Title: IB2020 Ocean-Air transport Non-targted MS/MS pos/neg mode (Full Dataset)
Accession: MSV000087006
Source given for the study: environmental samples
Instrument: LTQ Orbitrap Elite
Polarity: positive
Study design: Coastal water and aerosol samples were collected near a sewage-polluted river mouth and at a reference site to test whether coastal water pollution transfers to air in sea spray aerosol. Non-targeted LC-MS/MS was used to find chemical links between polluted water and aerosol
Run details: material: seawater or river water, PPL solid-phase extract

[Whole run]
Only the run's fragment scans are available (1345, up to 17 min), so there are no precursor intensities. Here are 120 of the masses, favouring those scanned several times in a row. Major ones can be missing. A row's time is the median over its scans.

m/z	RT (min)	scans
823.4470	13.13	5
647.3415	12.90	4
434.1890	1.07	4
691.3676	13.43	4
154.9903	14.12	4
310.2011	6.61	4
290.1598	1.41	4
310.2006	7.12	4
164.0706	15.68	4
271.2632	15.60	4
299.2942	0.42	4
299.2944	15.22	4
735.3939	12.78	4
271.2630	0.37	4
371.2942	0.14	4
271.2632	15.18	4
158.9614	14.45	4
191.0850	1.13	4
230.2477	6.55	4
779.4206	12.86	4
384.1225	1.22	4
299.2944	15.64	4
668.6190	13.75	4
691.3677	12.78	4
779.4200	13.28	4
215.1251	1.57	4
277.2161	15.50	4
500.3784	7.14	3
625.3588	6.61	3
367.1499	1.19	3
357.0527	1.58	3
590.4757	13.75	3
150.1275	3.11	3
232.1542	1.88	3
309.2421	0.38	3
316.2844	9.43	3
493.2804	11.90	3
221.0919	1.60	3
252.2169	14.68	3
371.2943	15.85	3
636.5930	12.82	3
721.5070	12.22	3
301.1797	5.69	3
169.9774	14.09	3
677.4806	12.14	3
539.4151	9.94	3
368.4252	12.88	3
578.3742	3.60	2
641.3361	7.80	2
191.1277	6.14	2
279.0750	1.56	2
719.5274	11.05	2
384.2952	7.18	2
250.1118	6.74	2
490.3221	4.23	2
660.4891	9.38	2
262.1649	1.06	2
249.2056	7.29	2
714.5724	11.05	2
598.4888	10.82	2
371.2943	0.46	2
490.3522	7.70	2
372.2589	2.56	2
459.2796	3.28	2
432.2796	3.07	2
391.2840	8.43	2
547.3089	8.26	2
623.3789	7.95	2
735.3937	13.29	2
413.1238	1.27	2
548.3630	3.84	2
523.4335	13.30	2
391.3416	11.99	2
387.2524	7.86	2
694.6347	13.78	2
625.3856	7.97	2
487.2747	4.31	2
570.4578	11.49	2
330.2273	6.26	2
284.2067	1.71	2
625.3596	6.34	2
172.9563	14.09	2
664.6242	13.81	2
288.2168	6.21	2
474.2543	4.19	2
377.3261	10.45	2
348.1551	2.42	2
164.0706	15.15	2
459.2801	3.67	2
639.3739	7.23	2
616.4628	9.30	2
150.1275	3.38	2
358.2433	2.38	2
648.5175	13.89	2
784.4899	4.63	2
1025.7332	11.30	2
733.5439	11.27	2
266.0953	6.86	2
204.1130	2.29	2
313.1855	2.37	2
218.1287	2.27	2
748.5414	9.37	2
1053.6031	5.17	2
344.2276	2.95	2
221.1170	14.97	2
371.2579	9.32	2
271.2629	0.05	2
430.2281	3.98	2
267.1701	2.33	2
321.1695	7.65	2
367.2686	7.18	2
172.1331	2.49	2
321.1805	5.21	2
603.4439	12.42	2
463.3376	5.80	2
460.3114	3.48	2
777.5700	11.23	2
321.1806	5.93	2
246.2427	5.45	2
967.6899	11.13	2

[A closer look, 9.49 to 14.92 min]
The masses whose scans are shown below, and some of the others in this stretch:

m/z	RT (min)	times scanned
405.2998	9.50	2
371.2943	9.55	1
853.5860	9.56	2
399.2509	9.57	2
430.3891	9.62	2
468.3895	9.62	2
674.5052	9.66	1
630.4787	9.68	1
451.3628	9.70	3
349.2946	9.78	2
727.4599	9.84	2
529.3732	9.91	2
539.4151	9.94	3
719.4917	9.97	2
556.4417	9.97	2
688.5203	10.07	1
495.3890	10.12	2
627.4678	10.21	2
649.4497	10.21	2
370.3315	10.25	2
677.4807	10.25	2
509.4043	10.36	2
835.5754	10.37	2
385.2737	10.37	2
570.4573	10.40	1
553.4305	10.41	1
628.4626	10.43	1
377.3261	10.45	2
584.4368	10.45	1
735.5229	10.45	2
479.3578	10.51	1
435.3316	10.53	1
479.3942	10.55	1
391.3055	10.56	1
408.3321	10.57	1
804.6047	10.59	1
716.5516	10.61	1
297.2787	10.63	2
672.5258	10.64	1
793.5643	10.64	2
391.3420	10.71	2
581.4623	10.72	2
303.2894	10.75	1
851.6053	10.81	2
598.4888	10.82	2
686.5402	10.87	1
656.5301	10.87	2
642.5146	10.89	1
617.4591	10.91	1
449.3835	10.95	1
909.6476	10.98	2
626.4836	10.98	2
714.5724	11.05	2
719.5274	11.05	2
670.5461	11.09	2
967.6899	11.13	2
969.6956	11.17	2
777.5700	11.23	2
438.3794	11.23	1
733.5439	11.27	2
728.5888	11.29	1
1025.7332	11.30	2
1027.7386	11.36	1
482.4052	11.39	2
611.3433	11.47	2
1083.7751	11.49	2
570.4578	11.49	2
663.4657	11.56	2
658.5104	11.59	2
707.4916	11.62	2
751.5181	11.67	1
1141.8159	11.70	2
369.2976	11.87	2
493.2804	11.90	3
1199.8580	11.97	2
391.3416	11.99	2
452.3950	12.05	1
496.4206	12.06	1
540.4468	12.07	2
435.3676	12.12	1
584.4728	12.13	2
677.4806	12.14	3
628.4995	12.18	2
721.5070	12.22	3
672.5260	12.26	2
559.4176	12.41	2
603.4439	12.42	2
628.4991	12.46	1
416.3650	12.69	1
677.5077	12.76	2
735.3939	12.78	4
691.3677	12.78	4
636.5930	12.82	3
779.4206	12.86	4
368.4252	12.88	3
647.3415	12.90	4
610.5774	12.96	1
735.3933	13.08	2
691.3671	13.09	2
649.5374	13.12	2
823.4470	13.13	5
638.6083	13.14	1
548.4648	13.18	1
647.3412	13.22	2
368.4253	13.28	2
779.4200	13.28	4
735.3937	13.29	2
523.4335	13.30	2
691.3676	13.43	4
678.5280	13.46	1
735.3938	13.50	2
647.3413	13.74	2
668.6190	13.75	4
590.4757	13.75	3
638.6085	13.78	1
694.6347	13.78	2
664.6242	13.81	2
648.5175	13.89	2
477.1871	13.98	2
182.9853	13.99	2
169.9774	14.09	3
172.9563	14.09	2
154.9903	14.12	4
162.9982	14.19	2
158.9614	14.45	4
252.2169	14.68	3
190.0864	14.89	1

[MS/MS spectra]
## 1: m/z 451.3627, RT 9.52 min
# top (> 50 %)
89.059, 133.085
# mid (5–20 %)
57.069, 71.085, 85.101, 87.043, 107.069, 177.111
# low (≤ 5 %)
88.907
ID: The ion is C24H51O7+. Class: Organooxygen compounds.
Assigned peaks: 57.069: C4H9+ | 71.085: C5H11+ | 85.101: C6H13+ | 87.043: C4H7O2+ | 107.069: C4H11O3+

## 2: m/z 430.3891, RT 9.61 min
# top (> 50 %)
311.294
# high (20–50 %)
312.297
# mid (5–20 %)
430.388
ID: [M]+ of C25H52NO4; a weak lead is bis(2-hydroxyethyl)-methyl-(2-octadecanoyloxyethyl)azanium, CCCCCCCCCCCCCCCCCC(=O)OCC[N+](C)(CCO)CCO or something close to it.
Assigned peaks: 311.294: C20H39O2+ | 430.388: C25H52NO4+ precursor

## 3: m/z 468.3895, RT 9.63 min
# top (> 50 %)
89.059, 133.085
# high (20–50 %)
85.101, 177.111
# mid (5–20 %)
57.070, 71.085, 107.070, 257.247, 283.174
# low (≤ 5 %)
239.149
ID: [M+NH4]+ of C24H50O7; a weak lead is Hexaethylene glycol monododecyl ether, CCCCCCCCCCCCOCCOCCOCCOCCOCCOCCO or something close to it. Class: Organooxygen compounds.
Assigned peaks: 57.070: C4H9+ | 71.085: C5H11+ | 85.101: C6H13+ | 107.070: C4H11O3+ | 283.174: C12H27O7+

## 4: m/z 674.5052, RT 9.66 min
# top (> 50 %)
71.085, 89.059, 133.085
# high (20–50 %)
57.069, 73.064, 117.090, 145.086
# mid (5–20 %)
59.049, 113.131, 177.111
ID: Likely formula C33H68O12 ([M+NH4]+, ion C33H72NO12+).
Chance of each structure for C33H68O12 [M+NH4]+: CCCCCCCCOCC(C)OCC(C)OCC(C)OCCOCCOCCOCCOCCOCCOCCOCCO (in silico): 21% | CCCCCCCCCCCOCCOCCOCCOCCOCCOCCOCCOCCOCCOCCOCCO: 4% | something else: 75%
Assigned peaks: 57.069: C4H9+ | 59.049: C3H7O+ | 71.085: C5H11+ | 73.064: C4H9O+ | 89.059: C4H9O2+ | 113.131: C8H17+ | 117.090: C6H13O2+ | 133.085: C6H13O3+ | 145.086: C7H13O3+ | 177.111: C8H17O4+

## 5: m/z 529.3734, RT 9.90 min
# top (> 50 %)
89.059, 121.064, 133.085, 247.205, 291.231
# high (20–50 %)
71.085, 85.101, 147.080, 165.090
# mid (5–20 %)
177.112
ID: Likely formula C29H52O8 ([M+H]+, ion C29H53O8+).
Chance of each structure for C29H52O8 [M+H]+: CCCCCCCCCc1ccc(OCCOCCOCCOCCOCCOCCOCCO)cc1: 22% | CCCCCCC(C)(C)c1ccc(OCCOCCOCCOCCOCCOCCOCCO)cc1: 15% | something else: 63%
Assigned peaks: 71.085: C5H11+ | 85.101: C6H13+ | 121.064: C8H9O+ | 147.080: C10H11O+ | 165.090: C10H13O2+ | 247.205: C17H27O+ | 291.231: C19H31O2+

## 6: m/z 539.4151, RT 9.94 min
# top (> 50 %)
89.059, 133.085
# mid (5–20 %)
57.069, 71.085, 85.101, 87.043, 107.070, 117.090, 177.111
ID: [M+H]+ of C28H58O9; probably Octaethylene glycol monododecyl ether, CCCCCCCCCCCCOCCOCCOCCOCCOCCOCCOCCOCCO or a near isomer. Class: Organooxygen compounds.
Assigned peaks: 57.069: C4H9+ | 71.085: C5H11+ | 85.101: C6H13+ | 87.043: C4H7O2+ | 89.059: C4H9O2+ | 107.070: C4H11O3+ | 117.090: C6H13O2+ | 133.085: C6H13O3+ | 177.111: C8H17O4+

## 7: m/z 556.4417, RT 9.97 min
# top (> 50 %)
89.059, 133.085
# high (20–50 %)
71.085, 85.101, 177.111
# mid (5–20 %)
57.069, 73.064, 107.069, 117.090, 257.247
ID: Elutes with scan 6, and the two masses fit one molecule, C28H58O9, as [M+H]+ there and [M+NH4]+ here. [M+NH4]+ of C28H58O9; probably Octaethylene glycol monododecyl ether, CCCCCCCCCCCCOCCOCCOCCOCCOCCOCCOCCOCCO or a near isomer. Class: Organooxygen compounds.
Assigned peaks: 57.069: C4H9+ | 71.085: C5H11+ | 73.064: C4H9O+ | 85.101: C6H13+ | 89.059: C4H9O2+ | 107.069: C4H11O3+ | 117.090: C6H13O2+ | 133.085: C6H13O3+ | 177.111: C8H17O4+ | 257.247: C16H33O2+

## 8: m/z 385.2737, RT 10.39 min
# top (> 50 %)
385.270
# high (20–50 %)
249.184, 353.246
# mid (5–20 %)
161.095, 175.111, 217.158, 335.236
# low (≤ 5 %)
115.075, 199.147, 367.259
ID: Level 3: related to the [M+H]+ ion of a known compound, CC(CCC(=O)O)C1CCC2C3=CC=C4CC(=O)CCC4(C)C3CCC21C, with +CH2 (+14.0157 Da). (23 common, 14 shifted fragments) Ion C25H37O3+, neutral C25H36O3. Reads as one more CH2 (methylated form or homolog). The link is tentative.
Assigned peaks: 161.095: C11H13O+ | 175.111: C12H15O+ | 199.147: C15H19+ | 217.158: C15H21O+ | 249.184: C16H25O2+ | 335.236: C24H31O+ | 353.246: C24H33O2+ | 385.270: C25H37O3+ precursor

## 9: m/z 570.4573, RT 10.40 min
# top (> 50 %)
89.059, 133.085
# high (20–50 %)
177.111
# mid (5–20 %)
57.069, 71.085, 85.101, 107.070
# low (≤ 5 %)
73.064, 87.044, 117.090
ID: [M+NH4]+ of C29H60O9; a weak lead is CCCCCCCCCCCCCOCCOCCOCCOCCOCCOCCOCCOCCO or something close to it. Class: Organooxygen compounds.
Chance of each structure for C29H60O9 [M+NH4]+: CCCCCCCCCCCCCOCCOCCOCCOCCOCCOCCOCCOCCO: 24% | CC(C)CCCCCCCCCCOCCOCCOCCOCCOCCOCCOCCOCCO: 10% | something else: 66%
Assigned peaks: 57.069: C4H9+ | 71.085: C5H11+ | 73.064: C4H9O+ | 85.101: C6H13+ | 87.044: C4H7O2+ | 89.059: C4H9O2+ | 107.070: C4H11O3+ | 117.090: C6H13O2+ | 133.085: C6H13O3+ | 177.111: C8H17O4+

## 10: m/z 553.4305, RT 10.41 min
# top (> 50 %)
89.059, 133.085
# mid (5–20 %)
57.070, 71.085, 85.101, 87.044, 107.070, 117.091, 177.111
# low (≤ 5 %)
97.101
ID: Comes out with scan 9, and together they fit one molecule, C29H60O9, as [M+NH4]+ there and [M+H]+ here. That would make the ion C29H61O9+.
Chance of each structure for C29H60O9 [M+H]+: CCCCCCCCCCCCCOCCOCCOCCOCCOCCOCCOCCOCCO: 27% | CCCCCCC(C)CCCCCOCCOCCOCCOCCOCCOCCOCCOCCO (in silico): 3% | something else: 70%
Assigned peaks: 57.070: C4H9+ | 71.085: C5H11+ | 85.101: C6H13+ | 87.044: C4H7O2+ | 89.059: C4H9O2+ | 97.101: C7H13+ | 107.070: C4H11O3+ | 117.091: C6H13O2+ | 133.085: C6H13O3+ | 177.111: C8H17O4+

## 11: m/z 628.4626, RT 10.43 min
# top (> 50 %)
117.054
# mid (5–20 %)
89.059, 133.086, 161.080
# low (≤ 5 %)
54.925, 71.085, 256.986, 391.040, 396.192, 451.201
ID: Ranked ion formulas (unconfirmed): C31H66NO11+, score 0.55. Top candidate: [M+NH4]+ of C31H62O11. Under C31H66NO11+: assigned ions: 161.080 C7H13O4+, 133.086 C6H13O3+, 117.054 C5H9O3+, 89.059 C4H9O2+, 71.085 C5H11+.

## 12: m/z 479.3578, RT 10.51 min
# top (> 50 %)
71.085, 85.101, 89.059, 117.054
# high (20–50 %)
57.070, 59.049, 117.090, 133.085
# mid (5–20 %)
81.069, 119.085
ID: Tentative composition C25H51O8+. This ion alone may not settle the call.
Assigned peaks: 57.070: C4H9+ | 59.049: C3H7O+ | 71.085: C5H11+ | 81.069: C6H9+ | 85.101: C6H13+ | 89.059: C4H9O2+ | 117.054: C5H9O3+ | 117.090: C6H13O2+ | 119.085: C9H11+ | 133.085: C6H13O3+

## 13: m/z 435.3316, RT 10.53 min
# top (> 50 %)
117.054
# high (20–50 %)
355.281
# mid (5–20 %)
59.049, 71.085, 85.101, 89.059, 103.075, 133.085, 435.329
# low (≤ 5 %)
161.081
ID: Likely formula C23H46O7 ([M+H]+, ion C23H47O7+).
Assigned peaks: 59.049: C3H7O+ | 71.085: C5H11+ | 85.101: C6H13+ | 89.059: C4H9O2+ | 103.075: C5H11O2+ | 117.054: C5H9O3+ | 133.085: C6H13O3+ | 161.081: C7H13O4+ | 435.329: C23H47O7+ precursor

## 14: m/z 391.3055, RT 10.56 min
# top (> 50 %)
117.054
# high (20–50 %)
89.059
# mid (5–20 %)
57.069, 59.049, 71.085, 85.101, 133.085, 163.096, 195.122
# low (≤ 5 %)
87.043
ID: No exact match. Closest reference: Laureth-5, CCCCCCCCCCCCOCCOCCOCCOCCOCCO ([M+H]+ 407.3367), shifted by -16.0313 (-CH4). 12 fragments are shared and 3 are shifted. So [M+H]+ of C21H42O6. The scaffold is a hypothesis.
Assigned peaks: 57.069: C4H9+ | 71.085: C5H11+ | 85.101: C6H13+ | 87.043: C4H7O2+ | 117.054: C5H9O3+ | 195.122: C8H19O5+

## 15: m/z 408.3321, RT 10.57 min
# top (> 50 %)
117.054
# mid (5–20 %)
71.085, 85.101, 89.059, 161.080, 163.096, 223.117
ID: Appears at about the same time as scan 14, and together they fit one molecule, C21H42O6, as [M+H]+ there and [M+NH4]+ here. [M+NH4]+ of C21H42O6; probably methyl 2-[2-[2-(2-dodecoxyethoxy)ethoxy]ethoxy]acetate, CCCCCCCCCCCCOCCOCCOCCOCC(=O)OC or a near isomer.
Assigned peaks: 71.085: C5H11+ | 85.101: C6H13+ | 117.054: C5H9O3+ | 161.080: C7H13O4+ | 163.096: C7H15O4+ | 223.117: C9H19O6+

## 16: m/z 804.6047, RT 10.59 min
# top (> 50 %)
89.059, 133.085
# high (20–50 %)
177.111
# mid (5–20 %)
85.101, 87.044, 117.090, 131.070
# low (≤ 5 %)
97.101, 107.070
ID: Likely formula C40H82O14 ([M+NH4]+, ion C40H86NO14+). Class: Organooxygen compounds.
Chance of each structure for C40H82O14 [M+NH4]+: CCCCCCCCCCCCCCOCCOCCOCCOCCOCCOCCOCCOCCOCCOCCOCCOCCOCCO: 49% | something else: 51%
Assigned peaks: 85.101: C6H13+ | 87.044: C4H7O2+ | 89.059: C4H9O2+ | 97.101: C7H13+ | 107.070: C4H11O3+ | 117.090: C6H13O2+ | 131.070: C6H11O3+ | 133.085: C6H13O3+ | 177.111: C8H17O4+

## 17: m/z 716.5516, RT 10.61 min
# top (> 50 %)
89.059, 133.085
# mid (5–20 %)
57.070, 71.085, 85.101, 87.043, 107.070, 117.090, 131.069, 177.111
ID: Likely formula C36H74O12 ([M+NH4]+, ion C36H78NO12+). Class: Organooxygen compounds.
Chance of each structure for C36H74O12 [M+NH4]+: CCCCCCCCCCCCCCOCCOCCOCCOCCOCCOCCOCCOCCOCCOCCOCCO: 56% | something else: 44%
Assigned peaks: 57.070: C4H9+ | 71.085: C5H11+ | 85.101: C6H13+ | 87.043: C4H7O2+ | 89.059: C4H9O2+ | 107.070: C4H11O3+ | 117.090: C6H13O2+ | 131.069: C6H11O3+ | 133.085: C6H13O3+ | 177.111: C8H17O4+

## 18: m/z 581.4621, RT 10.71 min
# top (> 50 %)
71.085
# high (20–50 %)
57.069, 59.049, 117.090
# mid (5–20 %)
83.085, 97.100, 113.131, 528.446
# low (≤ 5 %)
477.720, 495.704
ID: The ion is C31H65O9+. This ion alone may not settle the call.
Assigned peaks: 57.069: C4H9+ | 59.049: C3H7O+ | 71.085: C5H11+ | 83.085: C6H11+ | 97.100: C7H13+ | 113.131: C8H17+ | 117.090: C6H13O2+

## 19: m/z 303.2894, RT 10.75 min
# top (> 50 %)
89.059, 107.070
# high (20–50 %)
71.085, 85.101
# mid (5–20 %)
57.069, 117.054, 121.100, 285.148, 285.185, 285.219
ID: Likely formula C18H38O3 ([M+H]+, ion C18H39O3+).
Chance of each structure for C18H38O3 [M+H]+: 2-(2-tetradecoxyethoxy)ethanol, CCCCCCCCCCCCCCOCCOCCO: 22% | something else: 78%
Assigned peaks: 57.069: C4H9+ | 71.085: C5H11+ | 85.101: C6H13+ | 107.070: C4H11O3+ | 121.100: C9H13+

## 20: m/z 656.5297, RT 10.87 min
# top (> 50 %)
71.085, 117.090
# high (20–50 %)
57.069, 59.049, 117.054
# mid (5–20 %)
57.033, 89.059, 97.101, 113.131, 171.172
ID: Likely formula C34H70O10 ([M+NH4]+, ion C34H74NO10+). Class: Organooxygen compounds.
Assigned peaks: 57.033: C3H5O+ | 57.069: C4H9+ | 59.049: C3H7O+ | 71.085: C5H11+ | 97.101: C7H13+ | 113.131: C8H17+ | 117.054: C5H9O3+ | 117.090: C6H13O2+

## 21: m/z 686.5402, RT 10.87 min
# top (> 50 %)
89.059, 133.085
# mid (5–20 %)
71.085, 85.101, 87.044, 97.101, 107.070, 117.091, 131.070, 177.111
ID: [M+NH4]+ of C35H72O11; a weak lead is CCCCCCCCCCCCCCCOCCOCCOCCOCCOCCOCCOCCOCCOCCOCCO or something close to it. Class: Organooxygen compounds.
Chance of each structure for C35H72O11 [M+NH4]+: CCCCCCCCCCCCCCCOCCOCCOCCOCCOCCOCCOCCOCCOCCOCCO: 40% | something else: 60%
Assigned peaks: 71.085: C5H11+ | 85.101: C6H13+ | 87.044: C4H7O2+ | 89.059: C4H9O2+ | 97.101: C7H13+ | 107.070: C4H11O3+ | 117.091: C6H13O2+ | 131.070: C6H11O3+ | 133.085: C6H13O3+ | 177.111: C8H17O4+

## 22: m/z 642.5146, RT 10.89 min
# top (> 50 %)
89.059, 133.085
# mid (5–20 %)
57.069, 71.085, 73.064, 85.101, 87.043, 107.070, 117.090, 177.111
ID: [M+NH4]+ of C33H68O10; a weak lead is CCCCCCCCCCCCCCCOCCOCCOCCOCCOCCOCCOCCOCCOCCO or something close to it.
Assigned peaks: 57.069: C4H9+ | 71.085: C5H11+ | 73.064: C4H9O+ | 85.101: C6H13+ | 87.043: C4H7O2+ | 89.059: C4H9O2+ | 107.070: C4H11O3+ | 117.090: C6H13O2+ | 133.085: C6H13O3+ | 177.111: C8H17O4+

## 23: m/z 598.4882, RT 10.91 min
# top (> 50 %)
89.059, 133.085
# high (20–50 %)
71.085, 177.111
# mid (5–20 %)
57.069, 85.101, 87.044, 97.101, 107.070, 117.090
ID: [M+NH4]+ of C31H64O9; a weak lead is CCCCCCCCCCCCCCCOCCOCCOCCOCCOCCOCCOCCOCCO or something close to it. Class: Organooxygen compounds.
Assigned peaks: 57.069: C4H9+ | 71.085: C5H11+ | 85.101: C6H13+ | 87.044: C4H7O2+ | 97.101: C7H13+ | 107.070: C4H11O3+ | 117.090: C6H13O2+

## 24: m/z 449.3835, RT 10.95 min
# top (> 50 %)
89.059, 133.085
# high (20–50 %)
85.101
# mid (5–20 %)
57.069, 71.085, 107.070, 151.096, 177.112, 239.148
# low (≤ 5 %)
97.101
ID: [M+H]+ of C25H52O6; a weak lead is CCCCCCCCCCCCCCCOCCOCCOCCOCCOCCO or something close to it. Class: Organooxygen compounds.
Assigned peaks: 57.069: C4H9+ | 71.085: C5H11+ | 85.101: C6H13+ | 97.101: C7H13+ | 107.070: C4H11O3+ | 151.096: C6H15O4+ | 239.148: C10H23O6+

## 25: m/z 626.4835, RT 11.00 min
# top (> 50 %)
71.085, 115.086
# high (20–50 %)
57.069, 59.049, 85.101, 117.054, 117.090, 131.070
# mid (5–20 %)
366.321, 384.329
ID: Likely formula C32H64O10 ([M+NH4]+, ion C32H68NO10+).
Assigned peaks: 57.069: C4H9+ | 59.049: C3H7O+ | 71.085: C5H11+ | 85.101: C6H13+ | 117.054: C5H9O3+ | 117.090: C6H13O2+ | 131.070: C6H11O3+

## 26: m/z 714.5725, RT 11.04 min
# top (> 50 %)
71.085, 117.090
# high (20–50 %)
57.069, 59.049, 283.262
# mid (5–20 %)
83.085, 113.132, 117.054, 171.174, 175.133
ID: Likely formula C37H76O11 ([M+NH4]+, ion C37H80NO11+). Class: Organooxygen compounds.
Assigned peaks: 57.069: C4H9+ | 59.049: C3H7O+ | 71.085: C5H11+ | 83.085: C6H11+ | 113.132: C8H17+ | 117.054: C5H9O3+ | 117.090: C6H13O2+ | 171.174: C11H23O+ | 175.133: C9H19O3+ | 283.262: C18H35O2+

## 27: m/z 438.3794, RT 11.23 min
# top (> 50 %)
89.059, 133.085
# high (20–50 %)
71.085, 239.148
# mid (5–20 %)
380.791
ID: Tentative composition C23H52NO6+. This scan alone may not settle the call.
Chance of each structure for C23H48O6 [M+NH4]+: 2-[2-[2-[2-(2-tridecoxyethoxy)ethoxy]ethoxy]ethoxy]ethanol, CCCCCCCCCCCCCOCCOCCOCCOCCOCCO: 24% | CCCCCCCCC(CCCC)OCCOCCOCCOCCOCCO: 4% | something else: 72%
Assigned peaks: 71.085: C5H11+ | 239.148: C10H23O6+

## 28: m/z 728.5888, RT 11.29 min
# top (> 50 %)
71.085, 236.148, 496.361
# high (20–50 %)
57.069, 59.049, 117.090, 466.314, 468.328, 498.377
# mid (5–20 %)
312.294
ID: The ion is C38H82NO11+. Class: Organooxygen compounds. This scan alone may not settle the call.
Assigned peaks: 57.069: C4H9+ | 59.049: C3H7O+ | 71.085: C5H11+ | 117.090: C6H13O2+ | 236.148: C10H22NO5+

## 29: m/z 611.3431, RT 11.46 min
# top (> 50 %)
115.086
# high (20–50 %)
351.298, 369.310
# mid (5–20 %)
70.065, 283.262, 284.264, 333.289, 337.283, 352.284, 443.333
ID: Small ions: 115.086 C5H11N2O+, 70.065 C4H8N+. Often a marker: 70.065 (proline immonium); isomers are possible.

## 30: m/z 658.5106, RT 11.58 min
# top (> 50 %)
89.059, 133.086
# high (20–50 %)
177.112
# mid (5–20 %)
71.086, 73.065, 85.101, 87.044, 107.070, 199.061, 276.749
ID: [M+NH4]+ of C33H68O11; a weak lead is C13-Alcohol-10-ethoxylate, CCCCCCCCCCCCCOCCOCCOCCOCCOCCOCCOCCOCCOCCOCCO or something close to it. Class: Organooxygen compounds.
Chance of each structure for C33H68O11 [M+NH4]+: C13-Alcohol-10-ethoxylate, CCCCCCCCCCCCCOCCOCCOCCOCCOCCOCCOCCOCCOCCOCCO: 20% | CC(C)CCCCCCCCCCOCCOCCOCCOCCOCCOCCOCCOCCOCCOCCO: 4% | something else: 76%
Assigned peaks: 71.086: C5H11+ | 73.065: C4H9O+ | 85.101: C6H13+ | 87.044: C4H7O2+ | 89.059: C4H9O2+ | 107.070: C4H11O3+ | 133.086: C6H13O3+

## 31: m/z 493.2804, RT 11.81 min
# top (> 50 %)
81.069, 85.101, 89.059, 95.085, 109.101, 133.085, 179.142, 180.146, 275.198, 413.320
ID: Likely formula C22H46O8S ([M+Na]+, ion C22H46NaO8S+). This scan alone may not settle the call.
Assigned peaks: 81.069: C6H9+ | 85.101: C6H13+ | 89.059: C4H9O2+ | 95.085: C7H11+ | 109.101: C8H13+ | 133.085: C6H13O3+ | 179.142: C12H19O+

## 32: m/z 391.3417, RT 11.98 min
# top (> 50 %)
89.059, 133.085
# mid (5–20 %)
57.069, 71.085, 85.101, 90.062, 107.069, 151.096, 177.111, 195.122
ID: [M+H]+ of C22H46O5; a weak lead is 2-[2-[2-(2-tetradecoxyethoxy)ethoxy]ethoxy]ethanol, CCCCCCCCCCCCCCOCCOCCOCCOCCO or something close to it. Class: Organooxygen compounds.
Assigned peaks: 57.069: C4H9+ | 71.085: C5H11+ | 85.101: C6H13+ | 107.069: C4H11O3+ | 151.096: C6H15O4+ | 195.122: C8H19O5+

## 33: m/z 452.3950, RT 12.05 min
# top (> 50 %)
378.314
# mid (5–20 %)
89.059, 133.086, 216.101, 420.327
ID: Tentative composition C24H54NO6+. This scan alone may not settle the call.

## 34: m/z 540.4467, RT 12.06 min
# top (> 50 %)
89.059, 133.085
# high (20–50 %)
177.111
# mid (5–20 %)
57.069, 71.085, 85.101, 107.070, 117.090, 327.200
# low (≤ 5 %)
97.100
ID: [M+NH4]+ of C28H58O8; a weak lead is CCCCCCCCCCCCCCOCCOCCOCCOCCOCCOCCOCCO or something close to it.
Chance of each structure for C28H58O8 [M+NH4]+: CCCCCCCCCCCCCCOCCOCCOCCOCCOCCOCCOCCO: 33% | something else: 67%
Assigned peaks: 57.069: C4H9+ | 71.085: C5H11+ | 85.101: C6H13+ | 97.100: C7H13+ | 107.070: C4H11O3+ | 117.090: C6H13O2+ | 327.200: C14H31O8+

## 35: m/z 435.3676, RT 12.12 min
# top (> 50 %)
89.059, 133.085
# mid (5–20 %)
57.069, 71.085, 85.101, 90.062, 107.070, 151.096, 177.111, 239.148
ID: [M+H]+ of C24H50O6; a weak lead is CCCCCCCCCCCCCCOCCOCCOCCOCCOCCO or something close to it. Class: Organooxygen compounds.
Assigned peaks: 57.069: C4H9+ | 71.085: C5H11+ | 85.101: C6H13+ | 107.070: C4H11O3+ | 151.096: C6H15O4+ | 239.148: C10H23O6+

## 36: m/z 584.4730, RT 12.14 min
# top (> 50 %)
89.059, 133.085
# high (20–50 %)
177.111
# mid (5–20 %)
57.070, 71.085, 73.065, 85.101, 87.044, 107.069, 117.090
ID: [M+NH4]+ of C30H62O9; a weak lead is CCCCCCCCCCCCCCOCCOCCOCCOCCOCCOCCOCCOCCO or something close to it. Class: Organooxygen compounds.
Chance of each structure for C30H62O9 [M+NH4]+: CCCCCCCCCCCCCCOCCOCCOCCOCCOCCOCCOCCOCCO: 35% | something else: 65%
Assigned peaks: 57.070: C4H9+ | 71.085: C5H11+ | 73.065: C4H9O+ | 85.101: C6H13+ | 87.044: C4H7O2+ | 89.059: C4H9O2+ | 107.069: C4H11O3+ | 117.090: C6H13O2+ | 133.085: C6H13O3+ | 177.111: C8H17O4+

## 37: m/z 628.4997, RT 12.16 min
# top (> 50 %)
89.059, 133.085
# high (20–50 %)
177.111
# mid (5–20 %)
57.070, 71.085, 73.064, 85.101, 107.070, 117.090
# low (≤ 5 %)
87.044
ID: Likely formula C32H66O10 ([M+NH4]+, ion C32H70NO10+). Class: Organooxygen compounds.
Assigned peaks: 57.070: C4H9+ | 71.085: C5H11+ | 73.064: C4H9O+ | 85.101: C6H13+ | 87.044: C4H7O2+ | 89.059: C4H9O2+ | 107.070: C4H11O3+ | 117.090: C6H13O2+ | 133.085: C6H13O3+ | 177.111: C8H17O4+

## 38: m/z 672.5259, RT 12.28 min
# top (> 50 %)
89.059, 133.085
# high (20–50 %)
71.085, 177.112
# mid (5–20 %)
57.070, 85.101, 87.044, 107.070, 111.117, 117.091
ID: [M+NH4]+ of C34H70O11; a weak lead is CCCCCCCCCCCCCCOCCOCCOCCOCCOCCOCCOCCOCCOCCOCCO or something close to it. Class: Organooxygen compounds.
Chance of each structure for C34H70O11 [M+NH4]+: CCCCCCCCCCCCCCOCCOCCOCCOCCOCCOCCOCCOCCOCCOCCO: 35% | something else: 65%
Assigned peaks: 57.070: C4H9+ | 71.085: C5H11+ | 85.101: C6H13+ | 87.044: C4H7O2+ | 89.059: C4H9O2+ | 107.070: C4H11O3+ | 111.117: C8H15+ | 117.091: C6H13O2+ | 133.085: C6H13O3+ | 177.112: C8H17O4+

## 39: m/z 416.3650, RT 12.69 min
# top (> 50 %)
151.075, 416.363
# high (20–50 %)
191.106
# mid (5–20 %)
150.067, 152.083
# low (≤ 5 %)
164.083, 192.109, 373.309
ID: Small ions: 151.075 C9H11O2+. Ranked ion formulas (unconfirmed): C24H51NO2P+, score 0.17.

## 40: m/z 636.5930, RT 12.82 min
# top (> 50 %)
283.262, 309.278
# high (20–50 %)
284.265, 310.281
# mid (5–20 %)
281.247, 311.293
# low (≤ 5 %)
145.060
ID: Likely formula C40H78NO4 ([M]+, ion C40H78NO4+). Class: Fatty Acyls.
Chance of each structure for C40H78NO4 [M]+: CCCCCCCCC=CCCCCCCCC(=O)OCC[N+](C)(C)CCOC(=O)CCCCCCCCCCCCCCC (in silico): 21% | something else: 79%
Assigned peaks: 281.247: C18H33O2+ | 283.262: C18H35O2+ | 309.278: C20H37O2+ | 311.293: C20H39O2+

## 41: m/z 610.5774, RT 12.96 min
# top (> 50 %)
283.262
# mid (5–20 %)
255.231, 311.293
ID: Tentative composition C38H76NO4+.
Chance of each structure for C38H76NO4 [M]+: bis(2-hexadecanoyloxyethyl)-dimethylazanium, CCCCCCCCCCCCCCCC(=O)OCC[N+](C)(C)CCOC(=O)CCCCCCCCCCCCCCC: 36% | something else: 64%
Assigned peaks: 255.231: C16H31O2+ | 283.262: C18H35O2+ | 311.293: C20H39O2+

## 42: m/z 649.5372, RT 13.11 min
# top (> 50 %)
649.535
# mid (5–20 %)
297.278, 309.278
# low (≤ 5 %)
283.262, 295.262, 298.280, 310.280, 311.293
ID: Ranked ion formulas (unconfirmed): C38H74NaO6+, score 0.29.

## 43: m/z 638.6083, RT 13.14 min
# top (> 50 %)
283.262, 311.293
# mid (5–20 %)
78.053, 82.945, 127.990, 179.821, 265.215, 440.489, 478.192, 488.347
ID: Tentative composition C40H80NO4+.
Assigned peaks: 265.215: C17H29O2+ | 283.262: C18H35O2+ | 311.293: C20H39O2+

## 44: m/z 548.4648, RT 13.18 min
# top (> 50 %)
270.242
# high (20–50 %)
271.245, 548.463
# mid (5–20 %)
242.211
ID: Likely formula C32H63NO4 ([M+Na]+, ion C32H63NNaO4+). Class: Fatty Acyls. This ion alone may not settle the call.
Assigned peaks: 242.211: C14H28NO2+ | 270.242: C16H32NO2+ | 548.463: C32H63NNaO4+ precursor

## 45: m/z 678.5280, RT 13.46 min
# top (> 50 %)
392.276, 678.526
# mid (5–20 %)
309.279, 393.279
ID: Likely formula C38H73NO7 ([M+Na]+, ion C38H73NNaO7+).
Assigned peaks: 392.276: C21H39NNaO4+ | 678.526: C38H73NNaO7+ precursor

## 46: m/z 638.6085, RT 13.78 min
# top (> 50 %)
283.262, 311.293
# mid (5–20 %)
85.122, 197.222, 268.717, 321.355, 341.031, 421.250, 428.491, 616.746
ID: The ion is C40H80NO4+. This scan alone may not settle the call.
Assigned peaks: 283.262: C18H35O2+ | 311.293: C20H39O2+

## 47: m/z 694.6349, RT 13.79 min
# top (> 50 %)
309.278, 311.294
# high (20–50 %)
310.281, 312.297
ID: Tentative composition C43H84NO5+.
Chance of each structure for C43H84NO5 [M]+: CCCCCCCCC=CCCCCCCCC(=O)OCC[N+](C)(CCO)CCOC(=O)CCCCCCCCCCCCCCCCC: 48% | something else: 52%
Assigned peaks: 309.278: C20H37O2+ | 311.294: C20H39O2+

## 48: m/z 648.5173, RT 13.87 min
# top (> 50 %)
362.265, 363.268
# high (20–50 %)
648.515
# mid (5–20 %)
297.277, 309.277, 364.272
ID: Tentative composition C37H71NNaO6+.
Assigned peaks: 297.277: C19H37O2+ | 309.277: C20H37O2+ | 362.265: C20H37NNaO3+ | 648.515: C37H71NNaO6+ precursor

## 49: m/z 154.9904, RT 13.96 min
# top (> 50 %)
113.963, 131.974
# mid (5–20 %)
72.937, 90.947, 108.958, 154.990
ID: Reads as inorganic or metal-containing ion.

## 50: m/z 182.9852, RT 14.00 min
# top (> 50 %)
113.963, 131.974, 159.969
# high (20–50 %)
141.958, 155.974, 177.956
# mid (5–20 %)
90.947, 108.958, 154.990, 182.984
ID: Reads as inorganic or metal-containing ion.

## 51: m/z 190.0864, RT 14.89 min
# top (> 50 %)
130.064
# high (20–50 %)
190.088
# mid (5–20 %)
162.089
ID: Likely formula C11H11NO2 ([M+H]+, ion C11H12NO2+).
Chance of each structure for C11H11NO2 [M+H]+: Indole-3-propionic acid, O=C(O)CCc1c[nH]c2ccccc12: 20% | something else: 80%
Assigned peaks: 130.064: C9H8N+

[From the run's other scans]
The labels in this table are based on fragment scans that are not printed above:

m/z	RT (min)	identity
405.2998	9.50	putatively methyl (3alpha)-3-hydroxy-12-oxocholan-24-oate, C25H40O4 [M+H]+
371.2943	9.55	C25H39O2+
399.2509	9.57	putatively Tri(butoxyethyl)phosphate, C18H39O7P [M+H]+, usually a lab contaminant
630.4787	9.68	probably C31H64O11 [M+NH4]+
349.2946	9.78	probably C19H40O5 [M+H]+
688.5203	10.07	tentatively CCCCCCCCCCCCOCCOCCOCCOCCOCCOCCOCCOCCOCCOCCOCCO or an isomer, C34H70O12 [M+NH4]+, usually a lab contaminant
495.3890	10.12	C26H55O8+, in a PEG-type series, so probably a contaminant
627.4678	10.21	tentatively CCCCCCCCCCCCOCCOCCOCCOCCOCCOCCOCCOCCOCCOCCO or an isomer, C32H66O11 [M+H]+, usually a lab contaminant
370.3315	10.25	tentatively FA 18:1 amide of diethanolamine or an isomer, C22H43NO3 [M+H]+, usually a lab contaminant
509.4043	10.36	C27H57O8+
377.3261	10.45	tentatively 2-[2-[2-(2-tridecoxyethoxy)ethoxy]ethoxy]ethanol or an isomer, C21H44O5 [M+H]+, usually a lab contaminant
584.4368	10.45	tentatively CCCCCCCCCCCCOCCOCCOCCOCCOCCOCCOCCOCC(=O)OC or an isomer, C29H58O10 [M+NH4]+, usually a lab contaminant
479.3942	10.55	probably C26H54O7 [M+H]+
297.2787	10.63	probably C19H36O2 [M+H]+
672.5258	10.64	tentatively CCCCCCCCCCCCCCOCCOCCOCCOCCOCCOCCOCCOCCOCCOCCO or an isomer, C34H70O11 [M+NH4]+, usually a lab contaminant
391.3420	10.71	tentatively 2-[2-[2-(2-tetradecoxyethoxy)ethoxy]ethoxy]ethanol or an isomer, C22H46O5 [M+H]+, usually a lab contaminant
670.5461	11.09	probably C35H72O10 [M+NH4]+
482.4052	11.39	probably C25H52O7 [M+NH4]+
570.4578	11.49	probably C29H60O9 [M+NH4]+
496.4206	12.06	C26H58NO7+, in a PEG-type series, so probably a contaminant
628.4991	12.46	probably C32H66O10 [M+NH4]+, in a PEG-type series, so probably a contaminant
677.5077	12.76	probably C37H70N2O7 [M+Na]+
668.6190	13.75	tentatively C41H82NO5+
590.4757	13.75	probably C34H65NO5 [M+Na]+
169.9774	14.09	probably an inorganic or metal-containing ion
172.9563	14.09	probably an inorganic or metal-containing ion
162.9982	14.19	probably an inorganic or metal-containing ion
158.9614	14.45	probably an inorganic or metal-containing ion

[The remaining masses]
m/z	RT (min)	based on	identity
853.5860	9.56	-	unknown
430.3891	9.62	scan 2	tentatively bis(2-hydroxyethyl)-methyl-(2-octadecanoyloxyethyl)azanium or an isomer, C25H52NO4 [M]+, usually a lab contaminant
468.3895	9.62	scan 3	tentatively Hexaethylene glycol monododecyl ether or an isomer, C24H50O7 [M+NH4]+, usually a lab contaminant
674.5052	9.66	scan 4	probably C33H68O12 [M+NH4]+
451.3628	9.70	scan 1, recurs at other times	C24H51O7+ (perhaps background, or a peak's tail)
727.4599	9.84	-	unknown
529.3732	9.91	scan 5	probably C29H52O8 [M+H]+, in a PEG-type series, so probably a contaminant
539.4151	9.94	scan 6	likely Octaethylene glycol monododecyl ether or an isomer, C28H58O9 [M+H]+, usually a lab contaminant
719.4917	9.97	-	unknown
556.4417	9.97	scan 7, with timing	probably [M+NH4]+ of the molecule that gives 539.4151 (likely Octaethylene glycol monododecyl ether or an isomer), usually a lab contaminant
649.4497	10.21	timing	probably [M+Na]+ of the molecule that gives 627.4678 (tentatively CCCCCCCCCCCCOCCOCCOCCOCCOCCOCCOCCOCCOCCOCCO or an isomer), usually a lab contaminant
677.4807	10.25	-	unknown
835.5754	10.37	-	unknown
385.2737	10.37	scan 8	probably C25H36O3 [M+H]+
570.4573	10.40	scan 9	tentatively CCCCCCCCCCCCCOCCOCCOCCOCCOCCOCCOCCOCCO or an isomer, C29H60O9 [M+NH4]+, usually a lab contaminant
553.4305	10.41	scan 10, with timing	probably [M+H]+ of the molecule that gives 570.4573 (tentatively CCCCCCCCCCCCCOCCOCCOCCOCCOCCOCCOCCOCCO or an isomer), usually a lab contaminant
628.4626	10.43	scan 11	unknown
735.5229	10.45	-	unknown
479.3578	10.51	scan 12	tentatively C25H51O8+
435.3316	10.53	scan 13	probably C23H46O7 [M+H]+
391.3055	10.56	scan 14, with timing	probably [M+H]+ of the molecule that gives 408.3321 (C21H42O6), usually a lab contaminant
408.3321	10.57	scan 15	likely methyl 2-[2-[2-(2-dodecoxyethoxy)ethoxy]ethoxy]acetate or an isomer, C21H42O6 [M+NH4]+, usually a lab contaminant
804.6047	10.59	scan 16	probably C40H82O14 [M+NH4]+
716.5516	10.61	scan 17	probably C36H74O12 [M+NH4]+
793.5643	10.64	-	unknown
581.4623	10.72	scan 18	probably C31H65O9+
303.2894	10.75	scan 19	probably C18H38O3 [M+H]+
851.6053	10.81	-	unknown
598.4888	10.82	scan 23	tentatively CCCCCCCCCCCCCCCOCCOCCOCCOCCOCCOCCOCCOCCO or an isomer, C31H64O9 [M+NH4]+, usually a lab contaminant
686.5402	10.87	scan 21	tentatively CCCCCCCCCCCCCCCOCCOCCOCCOCCOCCOCCOCCOCCOCCOCCO or an isomer, C35H72O11 [M+NH4]+, usually a lab contaminant
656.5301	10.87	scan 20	probably C34H70O10 [M+NH4]+
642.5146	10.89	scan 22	tentatively CCCCCCCCCCCCCCCOCCOCCOCCOCCOCCOCCOCCOCCOCCO or an isomer, C33H68O10 [M+NH4]+, usually a lab contaminant
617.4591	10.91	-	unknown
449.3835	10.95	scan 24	tentatively CCCCCCCCCCCCCCCOCCOCCOCCOCCOCCO or an isomer, C25H52O6 [M+H]+, usually a lab contaminant
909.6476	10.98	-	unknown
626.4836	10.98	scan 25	probably C32H64O10 [M+NH4]+
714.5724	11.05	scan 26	probably C37H76O11 [M+NH4]+
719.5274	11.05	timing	probably [M+Na]+ of the molecule that gives 714.5724 (C37H76O11)
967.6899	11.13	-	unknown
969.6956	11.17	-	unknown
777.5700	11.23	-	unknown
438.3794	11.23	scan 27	tentatively C23H52NO6+
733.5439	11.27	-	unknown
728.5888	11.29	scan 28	probably C38H82NO11+
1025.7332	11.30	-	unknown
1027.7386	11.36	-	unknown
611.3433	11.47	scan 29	unknown
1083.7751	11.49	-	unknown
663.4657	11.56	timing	probably [M+Na]+ of the molecule that gives 658.5104 (tentatively C13-Alcohol-10-ethoxylate or an isomer), usually a lab contaminant
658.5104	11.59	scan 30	tentatively C13-Alcohol-10-ethoxylate or an isomer, C33H68O11 [M+NH4]+, usually a lab contaminant
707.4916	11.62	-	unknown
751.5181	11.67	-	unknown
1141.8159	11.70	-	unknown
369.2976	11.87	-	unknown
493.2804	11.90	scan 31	probably C22H46O8S [M+Na]+
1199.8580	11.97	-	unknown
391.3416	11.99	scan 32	tentatively 2-[2-[2-(2-tetradecoxyethoxy)ethoxy]ethoxy]ethanol or an isomer, C22H46O5 [M+H]+, usually a lab contaminant
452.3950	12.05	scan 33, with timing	probably [M+NH4]+ of the molecule that gives 435.3676 (tentatively CCCCCCCCCCCCCCOCCOCCOCCOCCOCCO or an isomer), usually a lab contaminant
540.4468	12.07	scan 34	tentatively CCCCCCCCCCCCCCOCCOCCOCCOCCOCCOCCOCCO or an isomer, C28H58O8 [M+NH4]+, usually a lab contaminant
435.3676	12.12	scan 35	tentatively CCCCCCCCCCCCCCOCCOCCOCCOCCOCCO or an isomer, C24H50O6 [M+H]+, usually a lab contaminant
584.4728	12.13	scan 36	tentatively CCCCCCCCCCCCCCOCCOCCOCCOCCOCCOCCOCCOCCO or an isomer, C30H62O9 [M+NH4]+, usually a lab contaminant
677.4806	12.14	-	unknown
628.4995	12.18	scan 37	probably C32H66O10 [M+NH4]+, in a PEG-type series, so probably a contaminant
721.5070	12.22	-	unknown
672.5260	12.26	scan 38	tentatively CCCCCCCCCCCCCCOCCOCCOCCOCCOCCOCCOCCOCCOCCOCCO or an isomer, C34H70O11 [M+NH4]+, usually a lab contaminant
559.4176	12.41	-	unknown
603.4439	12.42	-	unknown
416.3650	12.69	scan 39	unknown
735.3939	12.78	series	likely an ethoxylated polymer, in a series 44.026 Da apart in neutral mass
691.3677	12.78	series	likely an ethoxylated polymer, in a series 44.026 Da apart in neutral mass
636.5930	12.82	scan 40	probably C40H78NO4 [M]+
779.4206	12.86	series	likely an ethoxylated polymer, in a series 44.026 Da apart in neutral mass
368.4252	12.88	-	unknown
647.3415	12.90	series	likely an ethoxylated polymer, in a series 44.026 Da apart in neutral mass
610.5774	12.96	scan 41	tentatively C38H76NO4+
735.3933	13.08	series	likely an ethoxylated polymer, in a series 44.026 Da apart in neutral mass
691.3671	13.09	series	likely an ethoxylated polymer, in a series 44.026 Da apart in neutral mass
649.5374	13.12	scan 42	unknown
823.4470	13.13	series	likely an ethoxylated polymer, in a series 44.026 Da apart in neutral mass
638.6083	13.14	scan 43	tentatively C40H80NO4+
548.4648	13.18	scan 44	probably C32H63NO4 [M+Na]+
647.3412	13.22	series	likely an ethoxylated polymer, in a series 44.026 Da apart in neutral mass
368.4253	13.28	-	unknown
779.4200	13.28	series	likely an ethoxylated polymer, in a series 44.026 Da apart in neutral mass
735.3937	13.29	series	likely an ethoxylated polymer, in a series 44.026 Da apart in neutral mass
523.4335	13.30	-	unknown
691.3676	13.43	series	likely an ethoxylated polymer, in a series 44.026 Da apart in neutral mass
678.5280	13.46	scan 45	probably C38H73NO7 [M+Na]+
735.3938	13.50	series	likely an ethoxylated polymer, in a series 44.026 Da apart in neutral mass
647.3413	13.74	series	likely an ethoxylated polymer, in a series 44.026 Da apart in neutral mass
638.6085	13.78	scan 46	probably C40H80NO4+
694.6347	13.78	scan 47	tentatively C43H84NO5+
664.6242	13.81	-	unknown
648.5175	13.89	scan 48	tentatively C37H71NNaO6+
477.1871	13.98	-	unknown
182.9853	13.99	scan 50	probably an inorganic or metal-containing ion
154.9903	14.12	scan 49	probably an inorganic or metal-containing ion
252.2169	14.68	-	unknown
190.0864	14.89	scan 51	probably C11H11NO2 [M+H]+

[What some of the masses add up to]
- At 9.94 min, 2 masses probably come from one molecule, likely Octaethylene glycol monododecyl ether or an isomer (C28H58O9), usually a lab contaminant: 539.4151 [M+H]+ and 556.4417 [M+NH4]+.
- At 10.21 min, 2 masses probably come from one molecule, tentatively CCCCCCCCCCCCOCCOCCOCCOCCOCCOCCOCCOCCOCCOCCO or an isomer (C32H66O11), usually a lab contaminant: 627.4678 [M+H]+ and 649.4497 [M+Na]+.
- At 10.40 min, 2 masses probably come from one molecule, tentatively CCCCCCCCCCCCCOCCOCCOCCOCCOCCOCCOCCOCCO or an isomer (C29H60O9), usually a lab contaminant: 570.4573 [M+NH4]+ and 553.4305 [M+H]+.
- At 10.57 min, 2 masses probably come from one molecule, likely methyl 2-[2-[2-(2-dodecoxyethoxy)ethoxy]ethoxy]acetate or an isomer (C21H42O6), usually a lab contaminant: 408.3321 [M+NH4]+ and 391.3055 [M+H]+.
- At 11.05 min, 2 masses probably come from one molecule, C37H76O11: 714.5724 [M+NH4]+ and 719.5274 [M+Na]+.
- At 11.59 min, 2 masses probably come from one molecule, tentatively C13-Alcohol-10-ethoxylate or an isomer (C33H68O11), usually a lab contaminant: 658.5104 [M+NH4]+ and 663.4657 [M+Na]+.
- At 12.12 min, 2 masses probably come from one molecule, tentatively CCCCCCCCCCCCCCOCCOCCOCCOCCOCCO or an isomer (C24H50O6), usually a lab contaminant: 435.3676 [M+H]+ and 452.3950 [M+NH4]+.